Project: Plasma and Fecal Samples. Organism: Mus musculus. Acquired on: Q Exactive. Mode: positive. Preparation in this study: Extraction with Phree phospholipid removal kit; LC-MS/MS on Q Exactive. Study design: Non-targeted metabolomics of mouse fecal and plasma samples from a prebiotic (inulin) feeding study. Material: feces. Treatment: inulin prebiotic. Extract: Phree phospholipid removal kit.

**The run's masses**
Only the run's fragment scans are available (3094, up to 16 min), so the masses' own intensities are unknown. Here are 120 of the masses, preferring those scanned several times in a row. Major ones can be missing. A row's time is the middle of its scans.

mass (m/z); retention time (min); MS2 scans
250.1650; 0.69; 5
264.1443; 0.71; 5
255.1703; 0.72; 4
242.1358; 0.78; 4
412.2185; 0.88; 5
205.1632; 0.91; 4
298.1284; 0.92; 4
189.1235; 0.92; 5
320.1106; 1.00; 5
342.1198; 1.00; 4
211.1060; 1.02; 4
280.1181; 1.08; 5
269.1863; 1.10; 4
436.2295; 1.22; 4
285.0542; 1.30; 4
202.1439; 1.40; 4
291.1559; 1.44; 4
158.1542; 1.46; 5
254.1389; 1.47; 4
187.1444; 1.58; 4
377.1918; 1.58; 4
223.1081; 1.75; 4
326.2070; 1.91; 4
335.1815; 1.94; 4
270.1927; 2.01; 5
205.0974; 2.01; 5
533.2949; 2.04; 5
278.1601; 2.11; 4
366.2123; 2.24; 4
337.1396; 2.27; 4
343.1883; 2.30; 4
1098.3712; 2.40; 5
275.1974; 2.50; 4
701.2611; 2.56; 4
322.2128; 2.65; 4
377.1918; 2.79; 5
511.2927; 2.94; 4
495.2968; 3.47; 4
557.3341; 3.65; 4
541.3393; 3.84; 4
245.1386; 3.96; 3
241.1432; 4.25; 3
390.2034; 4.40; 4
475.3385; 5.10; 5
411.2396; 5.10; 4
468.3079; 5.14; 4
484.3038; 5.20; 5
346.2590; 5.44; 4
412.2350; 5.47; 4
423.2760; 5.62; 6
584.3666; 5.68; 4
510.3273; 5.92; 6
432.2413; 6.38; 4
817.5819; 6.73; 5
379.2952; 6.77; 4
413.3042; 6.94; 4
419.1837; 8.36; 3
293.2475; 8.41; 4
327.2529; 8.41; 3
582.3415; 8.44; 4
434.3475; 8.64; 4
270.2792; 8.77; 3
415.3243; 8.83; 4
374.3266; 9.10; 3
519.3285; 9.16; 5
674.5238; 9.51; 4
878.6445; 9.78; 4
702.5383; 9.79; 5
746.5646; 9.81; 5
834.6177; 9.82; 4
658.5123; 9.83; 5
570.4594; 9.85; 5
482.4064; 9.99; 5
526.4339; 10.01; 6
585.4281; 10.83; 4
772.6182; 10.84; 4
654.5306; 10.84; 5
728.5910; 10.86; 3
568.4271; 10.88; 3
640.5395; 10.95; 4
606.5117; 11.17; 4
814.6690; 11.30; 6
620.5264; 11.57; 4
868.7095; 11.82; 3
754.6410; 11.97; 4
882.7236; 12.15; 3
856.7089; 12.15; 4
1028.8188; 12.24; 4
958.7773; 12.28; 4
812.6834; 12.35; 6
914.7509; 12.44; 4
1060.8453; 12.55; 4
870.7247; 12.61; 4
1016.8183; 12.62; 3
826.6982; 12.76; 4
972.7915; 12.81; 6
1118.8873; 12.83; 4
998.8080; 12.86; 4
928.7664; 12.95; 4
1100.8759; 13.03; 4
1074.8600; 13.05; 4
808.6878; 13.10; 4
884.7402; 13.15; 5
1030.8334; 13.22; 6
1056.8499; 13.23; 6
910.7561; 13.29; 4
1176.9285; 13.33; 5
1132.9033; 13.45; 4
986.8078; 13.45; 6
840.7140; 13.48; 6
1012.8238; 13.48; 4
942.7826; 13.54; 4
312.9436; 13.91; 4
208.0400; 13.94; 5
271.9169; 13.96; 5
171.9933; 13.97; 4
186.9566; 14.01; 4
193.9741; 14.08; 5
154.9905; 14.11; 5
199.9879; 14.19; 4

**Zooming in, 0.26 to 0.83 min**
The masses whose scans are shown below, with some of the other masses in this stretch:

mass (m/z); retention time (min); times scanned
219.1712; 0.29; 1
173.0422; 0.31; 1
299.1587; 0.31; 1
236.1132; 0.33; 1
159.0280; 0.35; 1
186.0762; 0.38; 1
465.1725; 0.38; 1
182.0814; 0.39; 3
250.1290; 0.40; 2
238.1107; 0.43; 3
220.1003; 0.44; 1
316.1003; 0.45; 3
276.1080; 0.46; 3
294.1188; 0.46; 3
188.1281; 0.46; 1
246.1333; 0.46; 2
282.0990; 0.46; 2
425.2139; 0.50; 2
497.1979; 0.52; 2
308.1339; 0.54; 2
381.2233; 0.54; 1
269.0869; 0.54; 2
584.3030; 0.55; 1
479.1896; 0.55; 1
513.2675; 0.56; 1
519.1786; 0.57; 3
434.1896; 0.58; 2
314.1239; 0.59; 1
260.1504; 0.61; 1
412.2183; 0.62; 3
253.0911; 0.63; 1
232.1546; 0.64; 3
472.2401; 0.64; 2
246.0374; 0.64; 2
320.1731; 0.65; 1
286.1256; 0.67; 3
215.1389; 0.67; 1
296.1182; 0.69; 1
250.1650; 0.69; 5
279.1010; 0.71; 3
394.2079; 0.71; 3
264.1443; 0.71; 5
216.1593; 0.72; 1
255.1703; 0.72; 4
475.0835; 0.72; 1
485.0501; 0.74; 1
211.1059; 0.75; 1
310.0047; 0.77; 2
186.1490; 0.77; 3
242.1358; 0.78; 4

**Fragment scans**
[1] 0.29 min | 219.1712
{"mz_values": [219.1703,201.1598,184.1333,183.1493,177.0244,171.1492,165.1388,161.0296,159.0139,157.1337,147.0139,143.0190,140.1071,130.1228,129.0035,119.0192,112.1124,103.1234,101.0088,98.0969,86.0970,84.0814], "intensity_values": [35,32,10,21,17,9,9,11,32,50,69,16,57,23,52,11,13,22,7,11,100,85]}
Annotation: Ion C10H23N2O3+, likely [M+H]+ of C10H22N2O3; structure open. This scan alone may not settle the call. Confidence 0.72.
Peak assignments: 219.1703 C10H23N2O3+ (precursor); 201.1598 C10H21N2O2+ (H2O lost); 184.1333 C10H18NO2+ (H2O + NH3 lost); 183.1493 C10H19N2O+ (2 H2O lost); 171.1492 C9H19N2O+ (CH4O2 lost); 165.1388 C10H17N2+ (3 H2O lost); 157.1337 C8H17N2O+ (C2H6O2 lost); 140.1071 C8H14NO+; 130.1228 C7H16NO+ (C3H7NO2 lost); 112.1124 C7H14N+; 103.1234 C5H15N2+; 98.0969 C6H12N+; 86.0970 C5H12N+; 84.0814 C5H10N+

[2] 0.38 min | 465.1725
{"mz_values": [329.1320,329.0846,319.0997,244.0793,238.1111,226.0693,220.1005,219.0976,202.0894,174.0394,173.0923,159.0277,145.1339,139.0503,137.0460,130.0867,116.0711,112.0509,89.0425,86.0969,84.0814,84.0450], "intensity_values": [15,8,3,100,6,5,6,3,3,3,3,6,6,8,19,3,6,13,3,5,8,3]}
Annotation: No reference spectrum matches. Formula: undetermined. By mass alone: 145.1339 C7H17N2O+, 139.0503 C6H7N2O2+, 137.0460 C5H5N4O+, 116.0711 C5H10NO2+, 86.0969 C5H12N+, 84.0814 C5H10N+.

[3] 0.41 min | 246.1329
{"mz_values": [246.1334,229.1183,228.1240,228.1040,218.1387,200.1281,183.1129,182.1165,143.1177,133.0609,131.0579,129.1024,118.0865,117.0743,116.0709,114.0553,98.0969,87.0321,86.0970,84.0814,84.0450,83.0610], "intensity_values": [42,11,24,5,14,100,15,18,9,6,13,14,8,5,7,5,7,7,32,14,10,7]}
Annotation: Ion C11H20NO5+, likely [M+H]+ of C11H19NO5; structure open. Confidence 0.81. Likely class: Carboxylic acids and derivatives.
Peak assignments: 246.1334 C11H20NO5+ (precursor); 228.1240 C11H18NO4+ (H2O lost); 218.1387 C10H20NO4+ (CO lost); 200.1281 C10H18NO3+ (CH2O2 lost); 118.0865 C5H12NO2+; 116.0709 C5H10NO2+; 114.0553 C5H8NO2+; 98.0969 C6H12N+; 86.0970 C5H12N+; 84.0814 C5H10N+; 84.0450 C4H6NO+

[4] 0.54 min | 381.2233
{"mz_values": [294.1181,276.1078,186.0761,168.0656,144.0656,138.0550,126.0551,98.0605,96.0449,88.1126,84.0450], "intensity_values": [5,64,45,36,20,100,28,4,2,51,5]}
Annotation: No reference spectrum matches. Formula: undetermined. By mass alone: 144.0656 C6H10NO3+, 126.0551 C6H8NO2+, 88.1126 C5H14N+, 84.0450 C4H6NO+.

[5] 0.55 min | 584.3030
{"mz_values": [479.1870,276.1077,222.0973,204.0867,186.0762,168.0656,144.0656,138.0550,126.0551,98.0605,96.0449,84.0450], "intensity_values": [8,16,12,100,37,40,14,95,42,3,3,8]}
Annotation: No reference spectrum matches. Formula: undetermined. By mass alone: 144.0656 C6H10NO3+, 138.0550 C7H8NO2+, 126.0551 C6H8NO2+, 84.0450 C4H6NO+.

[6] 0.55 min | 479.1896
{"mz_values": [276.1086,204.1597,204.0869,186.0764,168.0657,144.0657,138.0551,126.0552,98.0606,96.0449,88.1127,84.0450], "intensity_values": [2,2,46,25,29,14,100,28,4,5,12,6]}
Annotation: Likely (NAG)(NAM)-None, CC(=O)NC1C(OC2C(CO)OC(O)C(NC(C)=O)C2OC(C)C(=O)O)OC(CO)C(O)C1O or a close isomer (C19H32N2O13, [M+H-H2O]+). Confidence 0.82. Likely class: Organooxygen compounds.
Candidates, with the chance of each: (NAG)(NAM)-None, CC(=O)NC1C(OC2C(CO)OC(O)C(NC(C)=O)C2OC(C)C(=O)O)OC(CO)C(O)C1O as [M+H-H2O]+ (0.24); (NAG)(anNAM)-None, CC(=O)NC1C(OC2C3COC(O3)C(NC(C)=O)C2OC(C)C(=O)O)OC(CO)C(O)C1O as [M+H]+ (0.07); beta-MurNAc-(1->4)-GlcpNAc, CC(=O)NC1C(O)OC(CO)C(OC2OC(CO)C(O)C(OC(C)C(=O)O)C2NC(C)=O)C1O as [M+H-H2O]+ (0.07); CC(=O)NC1C(OC(=O)C(C)OC2C(O)C(CO)OC(O)C2NC(C)=O)OC(CO)C(O)C1O as [M+H-H2O]+ (0.03); something else (0.59)
Peak assignments: 204.0869 C8H14NO5+; 186.0764 C8H12NO4+; 168.0657 C8H10NO3+; 144.0657 C6H10NO3+; 138.0551 C7H8NO2+; 126.0552 C6H8NO2+; 96.0449 C5H6NO+; 88.1127 C5H14N+; 84.0450 C4H6NO+

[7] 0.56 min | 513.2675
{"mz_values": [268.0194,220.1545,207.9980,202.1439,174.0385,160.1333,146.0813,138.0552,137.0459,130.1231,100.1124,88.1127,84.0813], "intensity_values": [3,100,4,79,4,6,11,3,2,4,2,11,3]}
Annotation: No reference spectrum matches. Formula: undetermined. By mass alone: 160.1333 C8H18NO2+, 146.0813 C6H12NO3+, 88.1127 C5H14N+.

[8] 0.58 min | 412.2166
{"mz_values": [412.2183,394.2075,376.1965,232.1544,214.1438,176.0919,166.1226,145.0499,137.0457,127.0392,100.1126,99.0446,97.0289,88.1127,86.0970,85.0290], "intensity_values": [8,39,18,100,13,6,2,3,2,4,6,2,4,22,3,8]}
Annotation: Ion C17H34NO10+, likely [M+H]+ of C17H33NO10; structure open. Confidence 0.82. Likely class: Organooxygen compounds.
Peak assignments: 412.2183 C17H34NO10+ (precursor); 394.2075 C17H32NO9+ (H2O lost); 376.1965 C17H30NO8+ (2 H2O lost); 232.1544 C11H22NO4+; 214.1438 C11H20NO3+; 176.0919 C7H14NO4+; 127.0392 C6H7O3+; 100.1126 C6H14N+; 88.1127 C5H14N+; 85.0290 C4H5O2+

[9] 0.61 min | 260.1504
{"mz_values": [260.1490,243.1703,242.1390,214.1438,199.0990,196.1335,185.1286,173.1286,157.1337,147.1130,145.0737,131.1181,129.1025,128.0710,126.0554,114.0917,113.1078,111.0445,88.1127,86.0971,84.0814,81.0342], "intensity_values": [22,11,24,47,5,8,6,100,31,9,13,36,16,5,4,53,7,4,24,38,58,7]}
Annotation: Tentative composition C12H22NO5+. This scan alone may not settle the call. Confidence 0.68.
Peak assignments: 260.1490 C12H22NO5+ (precursor); 242.1390 C12H20NO4+ (H2O lost); 214.1438 C11H20NO3+ (CH2O2 lost); 196.1335 C11H18NO2+ (CH2O2 + H2O lost); 128.0710 C6H10NO2+; 126.0554 C6H8NO2+; 114.0917 C6H12NO+; 111.0445 C6H7O2+; 88.1127 C5H14N+; 86.0971 C5H12N+; 84.0814 C5H10N+; 81.0342 C5H5O+

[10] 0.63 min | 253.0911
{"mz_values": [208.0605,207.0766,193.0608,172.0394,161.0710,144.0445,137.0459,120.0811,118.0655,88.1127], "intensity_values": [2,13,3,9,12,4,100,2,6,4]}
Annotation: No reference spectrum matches. Formula: undetermined.

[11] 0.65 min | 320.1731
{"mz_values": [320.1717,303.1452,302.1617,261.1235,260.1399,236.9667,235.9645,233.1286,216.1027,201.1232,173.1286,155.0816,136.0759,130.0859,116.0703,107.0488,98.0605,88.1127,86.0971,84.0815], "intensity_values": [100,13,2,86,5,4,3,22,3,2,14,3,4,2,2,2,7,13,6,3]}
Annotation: Tentatively N=C(N)NCCCC1NC(=O)C(Cc2ccc(O)cc2)NC1=O or a related isomer (C15H21N5O3, [M+H]+). Confidence 0.68.
Peak assignments: 320.1717 C15H22N5O3+ (precursor); 303.1452 C15H19N4O3+ (NH3 lost); 261.1235 C14H17N2O3+ (CH5N3 lost); 260.1399 C14H18N3O2+ (CH4N2O lost); 233.1286 C13H17N2O2+ (C2H5N3O lost); 173.1286 C8H17N2O2+; 136.0759 C8H10NO+; 98.0605 C5H8NO+; 88.1127 C5H14N+; 86.0971 C5H12N+

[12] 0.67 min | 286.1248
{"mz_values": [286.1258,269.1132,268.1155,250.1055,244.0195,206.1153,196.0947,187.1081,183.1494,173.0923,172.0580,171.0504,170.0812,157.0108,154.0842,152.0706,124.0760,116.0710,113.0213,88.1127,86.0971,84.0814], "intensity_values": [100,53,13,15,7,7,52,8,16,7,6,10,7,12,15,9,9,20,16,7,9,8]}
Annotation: Ion C11H21NNaO6+, likely [M+Na]+ of C11H21NO6; structure open. Confidence 0.81.
Peak assignments: 286.1258 C11H21NNaO6+ (precursor); 268.1155 C11H19NNaO5+ (H2O lost); 206.1153 C10H17NNaO2+ (CH4O4 lost); 196.0947 C8H15NNaO3+ (C3H6O3 lost); 172.0580 C5H11NNaO4+; 170.0812 C8H12NO3+; 157.0108 C4H6NaO5+; 154.0842 C6H13NNaO2+; 152.0706 C8H10NO2+; 124.0760 C7H10NO+; 116.0710 C5H10NO2+; 113.0213 C3H6NaO3+; 88.1127 C5H14N+; 86.0971 C5H12N+; 84.0814 C5H10N+

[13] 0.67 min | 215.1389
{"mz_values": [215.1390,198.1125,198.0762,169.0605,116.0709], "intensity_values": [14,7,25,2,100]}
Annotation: Tentatively Valylproline, CC(C)C(N)C(=O)N1CCCC1C(=O)O or a related isomer (C10H18N2O3, [M+H]+). Confidence 0.55. Likely class: Carboxylic acids and derivatives.
Peak assignments: 215.1390 C10H19N2O3+ (precursor); 198.1125 C10H16NO3+ (NH3 lost); 116.0709 C5H10NO2+ (C5H9NO lost)

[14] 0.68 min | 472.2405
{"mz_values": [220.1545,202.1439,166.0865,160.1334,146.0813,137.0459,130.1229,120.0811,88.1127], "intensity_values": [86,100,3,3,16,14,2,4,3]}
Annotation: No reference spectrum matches. Ranked ion formulas (unconfirmed): C20H34N5O8+ 0.24; C19H38NO12+ 0.19. By mass alone: 146.0813 C6H12NO3+, 137.0459 C5H5N4O+.

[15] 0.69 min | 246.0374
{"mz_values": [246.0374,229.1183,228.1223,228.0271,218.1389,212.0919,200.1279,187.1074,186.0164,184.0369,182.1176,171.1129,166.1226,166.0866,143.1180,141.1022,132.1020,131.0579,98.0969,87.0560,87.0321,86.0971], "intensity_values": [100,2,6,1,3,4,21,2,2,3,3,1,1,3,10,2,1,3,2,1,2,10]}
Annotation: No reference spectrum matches. Formula: undetermined. By mass alone: 87.0560 C3H7N2O+.

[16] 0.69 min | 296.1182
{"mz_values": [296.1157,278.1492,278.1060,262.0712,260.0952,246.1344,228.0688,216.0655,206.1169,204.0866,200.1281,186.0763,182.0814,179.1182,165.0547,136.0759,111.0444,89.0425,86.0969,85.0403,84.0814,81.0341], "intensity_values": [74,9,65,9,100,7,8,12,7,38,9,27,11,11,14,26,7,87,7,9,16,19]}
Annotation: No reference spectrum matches. Formula: undetermined. By mass alone: 136.0759 C8H10NO+, 111.0444 C6H7O2+, 86.0969 C5H12N+, 85.0403 C3H5N2O+, 84.0814 C5H10N+, 81.0341 C5H5O+. Possible markers: 136.0759 (tyrosine immonium), 84.0814 (lysine or pipecolate immonium).

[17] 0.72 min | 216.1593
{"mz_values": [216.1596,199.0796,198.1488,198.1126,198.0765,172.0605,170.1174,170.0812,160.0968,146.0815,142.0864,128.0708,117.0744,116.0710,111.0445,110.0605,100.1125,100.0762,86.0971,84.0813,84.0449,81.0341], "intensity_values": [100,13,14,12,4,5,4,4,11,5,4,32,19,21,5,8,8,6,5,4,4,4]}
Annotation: Tentative composition C11H22NO3+. Confidence 0.74.
Peak assignments: 216.1596 C11H22NO3+ (precursor); 198.1488 C11H20NO2+ (H2O lost); 170.1174 C9H16NO2+ (C2H6O lost); 160.0968 C7H14NO3+ (C4H8 lost); 146.0815 C6H12NO3+ (C5H10 lost); 142.0864 C7H12NO2+ (C4H10O lost); 128.0708 C6H10NO2+ (C5H12O lost); 116.0710 C5H10NO2+; 111.0445 C6H7O2+; 110.0605 C6H8NO+; 100.1125 C6H14N+; 100.0762 C5H10NO+; 86.0971 C5H12N+; 84.0813 C5H10N+; 84.0449 C4H6NO+; 81.0341 C5H5O+

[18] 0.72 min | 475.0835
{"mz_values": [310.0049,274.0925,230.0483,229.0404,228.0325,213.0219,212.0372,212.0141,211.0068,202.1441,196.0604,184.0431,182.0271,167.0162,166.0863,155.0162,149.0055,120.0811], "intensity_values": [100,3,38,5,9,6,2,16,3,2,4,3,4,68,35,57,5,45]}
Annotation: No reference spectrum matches. Ranked ion formulas (unconfirmed): C18H23N2O9S2+ 0.50. The first would be C18H22N2O9S2 as [M+H]+. Assuming C18H23N2O9S2+: fragments: 310.0049 C9H12NO7S2+, 230.0483 C9H12NO4S+, 228.0325 C9H10NO4S+, 213.0219 C9H9O4S+, 196.0604 C9H10NO4+, 167.0162 C8H7O2S+, 166.0863 C9H12NO2+, 155.0162 C7H7O2S+, 149.0055 C8H5OS+, 120.0811 C8H10N+.

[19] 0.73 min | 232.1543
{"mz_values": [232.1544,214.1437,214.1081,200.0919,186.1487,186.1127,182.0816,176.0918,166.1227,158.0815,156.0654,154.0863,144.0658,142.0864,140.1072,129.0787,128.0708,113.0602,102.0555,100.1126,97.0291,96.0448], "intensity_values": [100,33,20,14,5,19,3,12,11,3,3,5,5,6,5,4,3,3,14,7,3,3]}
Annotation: Tentative composition C11H22NO4+. Confidence 0.59.
Peak assignments: 232.1544 C11H22NO4+ (precursor); 214.1437 C11H20NO3+ (H2O lost); 186.1487 C10H20NO2+ (CH2O2 lost); 186.1127 C9H16NO3+ (C2H6O lost); 176.0918 C7H14NO4+ (C4H8 lost); 166.1227 C10H16NO+; 158.0815 C7H12NO3+ (C4H10O lost); 154.0863 C8H12NO2+; 144.0658 C6H10NO3+ (C5H12O lost); 142.0864 C7H12NO2+ (C4H10O2 lost); 140.1072 C8H14NO+ (C3H8O3 lost); 128.0708 C6H10NO2+; 113.0602 C6H9O2+; 102.0555 C4H8NO2+; 100.1126 C6H14N+; 97.0291 C5H5O2+; 96.0448 C5H6NO+

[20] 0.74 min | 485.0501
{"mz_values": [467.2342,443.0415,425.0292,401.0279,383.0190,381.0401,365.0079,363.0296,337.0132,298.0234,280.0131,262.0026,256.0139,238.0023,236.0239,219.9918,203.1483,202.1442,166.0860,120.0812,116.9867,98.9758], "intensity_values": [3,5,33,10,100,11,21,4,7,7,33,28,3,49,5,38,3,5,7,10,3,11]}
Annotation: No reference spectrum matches. Formula: undetermined. Neutral losses: C2H4O2 to 425.0292. By mass alone: 120.0812 C8H10N+.

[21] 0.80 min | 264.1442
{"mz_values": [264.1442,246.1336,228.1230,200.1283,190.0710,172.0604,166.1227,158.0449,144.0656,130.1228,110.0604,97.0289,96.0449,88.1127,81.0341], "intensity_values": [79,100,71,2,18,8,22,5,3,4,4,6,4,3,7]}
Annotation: Comes out with scan 12, and the two masses fit one molecule, C11H21NO6, as [M+Na]+ there and [M+H]+ here. Tentatively 3,4,5,6-tetrahydroxy-N-(3-methylbutyl)oxane-2-carboxamide, CC(C)CCNC(=O)C1OC(O)C(O)C(O)C1O or a related isomer (C11H21NO6, [M+H]+). Confidence 0.58. Likely class: Organooxygen compounds.
Peak assignments: 264.1442 C11H22NO6+ (precursor); 246.1336 C11H20NO5+ (H2O lost); 228.1230 C11H18NO4+ (2 H2O lost); 190.0710 C7H12NO5+ (C4H10O lost); 166.1227 C10H16NO+; 97.0289 C5H5O2+; 96.0449 C5H6NO+; 81.0341 C5H5O+

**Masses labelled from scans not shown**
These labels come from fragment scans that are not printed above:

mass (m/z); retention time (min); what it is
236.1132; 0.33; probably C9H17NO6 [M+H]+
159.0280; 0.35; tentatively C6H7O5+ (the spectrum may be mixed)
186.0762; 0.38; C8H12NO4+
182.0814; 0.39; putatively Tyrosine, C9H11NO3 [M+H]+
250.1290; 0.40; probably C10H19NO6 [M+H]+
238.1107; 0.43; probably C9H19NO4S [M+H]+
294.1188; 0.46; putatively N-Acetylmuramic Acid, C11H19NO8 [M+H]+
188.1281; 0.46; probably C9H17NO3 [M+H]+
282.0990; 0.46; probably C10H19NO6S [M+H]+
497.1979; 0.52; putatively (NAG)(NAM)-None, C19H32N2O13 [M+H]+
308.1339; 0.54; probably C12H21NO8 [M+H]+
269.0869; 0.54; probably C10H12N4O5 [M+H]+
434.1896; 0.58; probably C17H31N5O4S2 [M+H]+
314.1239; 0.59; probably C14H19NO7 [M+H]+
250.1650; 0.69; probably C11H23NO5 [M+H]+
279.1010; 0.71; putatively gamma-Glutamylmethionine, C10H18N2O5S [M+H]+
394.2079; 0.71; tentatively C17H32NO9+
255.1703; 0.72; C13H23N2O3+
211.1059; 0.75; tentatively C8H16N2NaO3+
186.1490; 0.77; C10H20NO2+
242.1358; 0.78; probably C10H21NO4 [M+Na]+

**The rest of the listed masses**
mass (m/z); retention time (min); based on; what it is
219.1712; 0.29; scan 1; probably C10H22N2O3 [M+H]+
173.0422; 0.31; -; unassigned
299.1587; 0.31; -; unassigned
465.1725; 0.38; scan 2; unassigned
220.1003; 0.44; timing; probably [M+H-H2O]+ of the molecule that gives 238.1107 (C9H19NO4S)
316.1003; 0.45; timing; probably [M+Na]+ of the molecule that gives 294.1188 (putatively N-Acetylmuramic Acid)
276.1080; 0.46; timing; probably [M+H-H2O]+ of the molecule that gives 294.1188 (putatively N-Acetylmuramic Acid)
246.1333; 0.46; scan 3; probably C11H19NO5 [M+H]+
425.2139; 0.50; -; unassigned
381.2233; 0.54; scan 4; unassigned
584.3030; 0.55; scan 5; unassigned
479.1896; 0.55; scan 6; likely (NAG)(NAM)-None or an isomer, C19H32N2O13 [M+H-H2O]+
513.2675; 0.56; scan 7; unassigned
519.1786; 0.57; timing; probably [M+Na]+ of the molecule that gives 497.1979 (putatively (NAG)(NAM)-None)
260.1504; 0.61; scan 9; tentatively C12H22NO5+
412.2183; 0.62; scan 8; probably C17H33NO10 [M+H]+
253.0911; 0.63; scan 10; unassigned
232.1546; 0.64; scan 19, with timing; probably [M+H-H2O]+ of the molecule that gives 250.1650 (C11H23NO5)
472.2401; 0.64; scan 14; unassigned
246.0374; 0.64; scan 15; unassigned
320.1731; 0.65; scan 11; tentatively N=C(N)NCCCC1NC(=O)C(Cc2ccc(O)cc2)NC1=O or an isomer, C15H21N5O3 [M+H]+
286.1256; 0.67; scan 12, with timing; probably [M+Na]+ of the molecule that gives 264.1443 (C11H21NO6)
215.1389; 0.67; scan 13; tentatively Valylproline or an isomer, C10H18N2O3 [M+H]+
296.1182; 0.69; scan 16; unassigned
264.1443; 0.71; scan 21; tentatively 3,4,5,6-tetrahydroxy-N-(3-methylbutyl)oxane-2-carboxamide or an isomer, C11H21NO6 [M+H]+
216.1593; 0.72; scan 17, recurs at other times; tentatively C11H22NO3+ (perhaps background, or a peak's tail)
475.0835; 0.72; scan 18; unassigned
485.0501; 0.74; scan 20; unassigned
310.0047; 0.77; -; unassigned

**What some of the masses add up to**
- At 0.43 min, 2 masses probably come from one molecule, C9H19NO4S: 238.1107 [M+H]+ and 220.1003 [M+H-H2O]+.
- At 0.46 min, 3 masses probably come from one molecule, putatively N-Acetylmuramic Acid (C11H19NO8): 294.1188 [M+H]+, 316.1003 [M+Na]+ and 276.1080 [M+H-H2O]+.
- At 0.52 min, 2 masses probably come from one molecule, putatively (NAG)(NAM)-None (C19H32N2O13): 497.1979 [M+H]+ and 519.1786 [M+Na]+.
- At 0.69 min, 2 masses probably come from one molecule, C11H23NO5: 250.1650 [M+H]+ and 232.1546 [M+H-H2O]+.
- At 0.71 min, 2 masses probably come from one molecule, tentatively 3,4,5,6-tetrahydroxy-N-(3-methylbutyl)oxane-2-carboxamide or an isomer (C11H21NO6): 264.1443 [M+H]+ and 286.1256 [M+Na]+.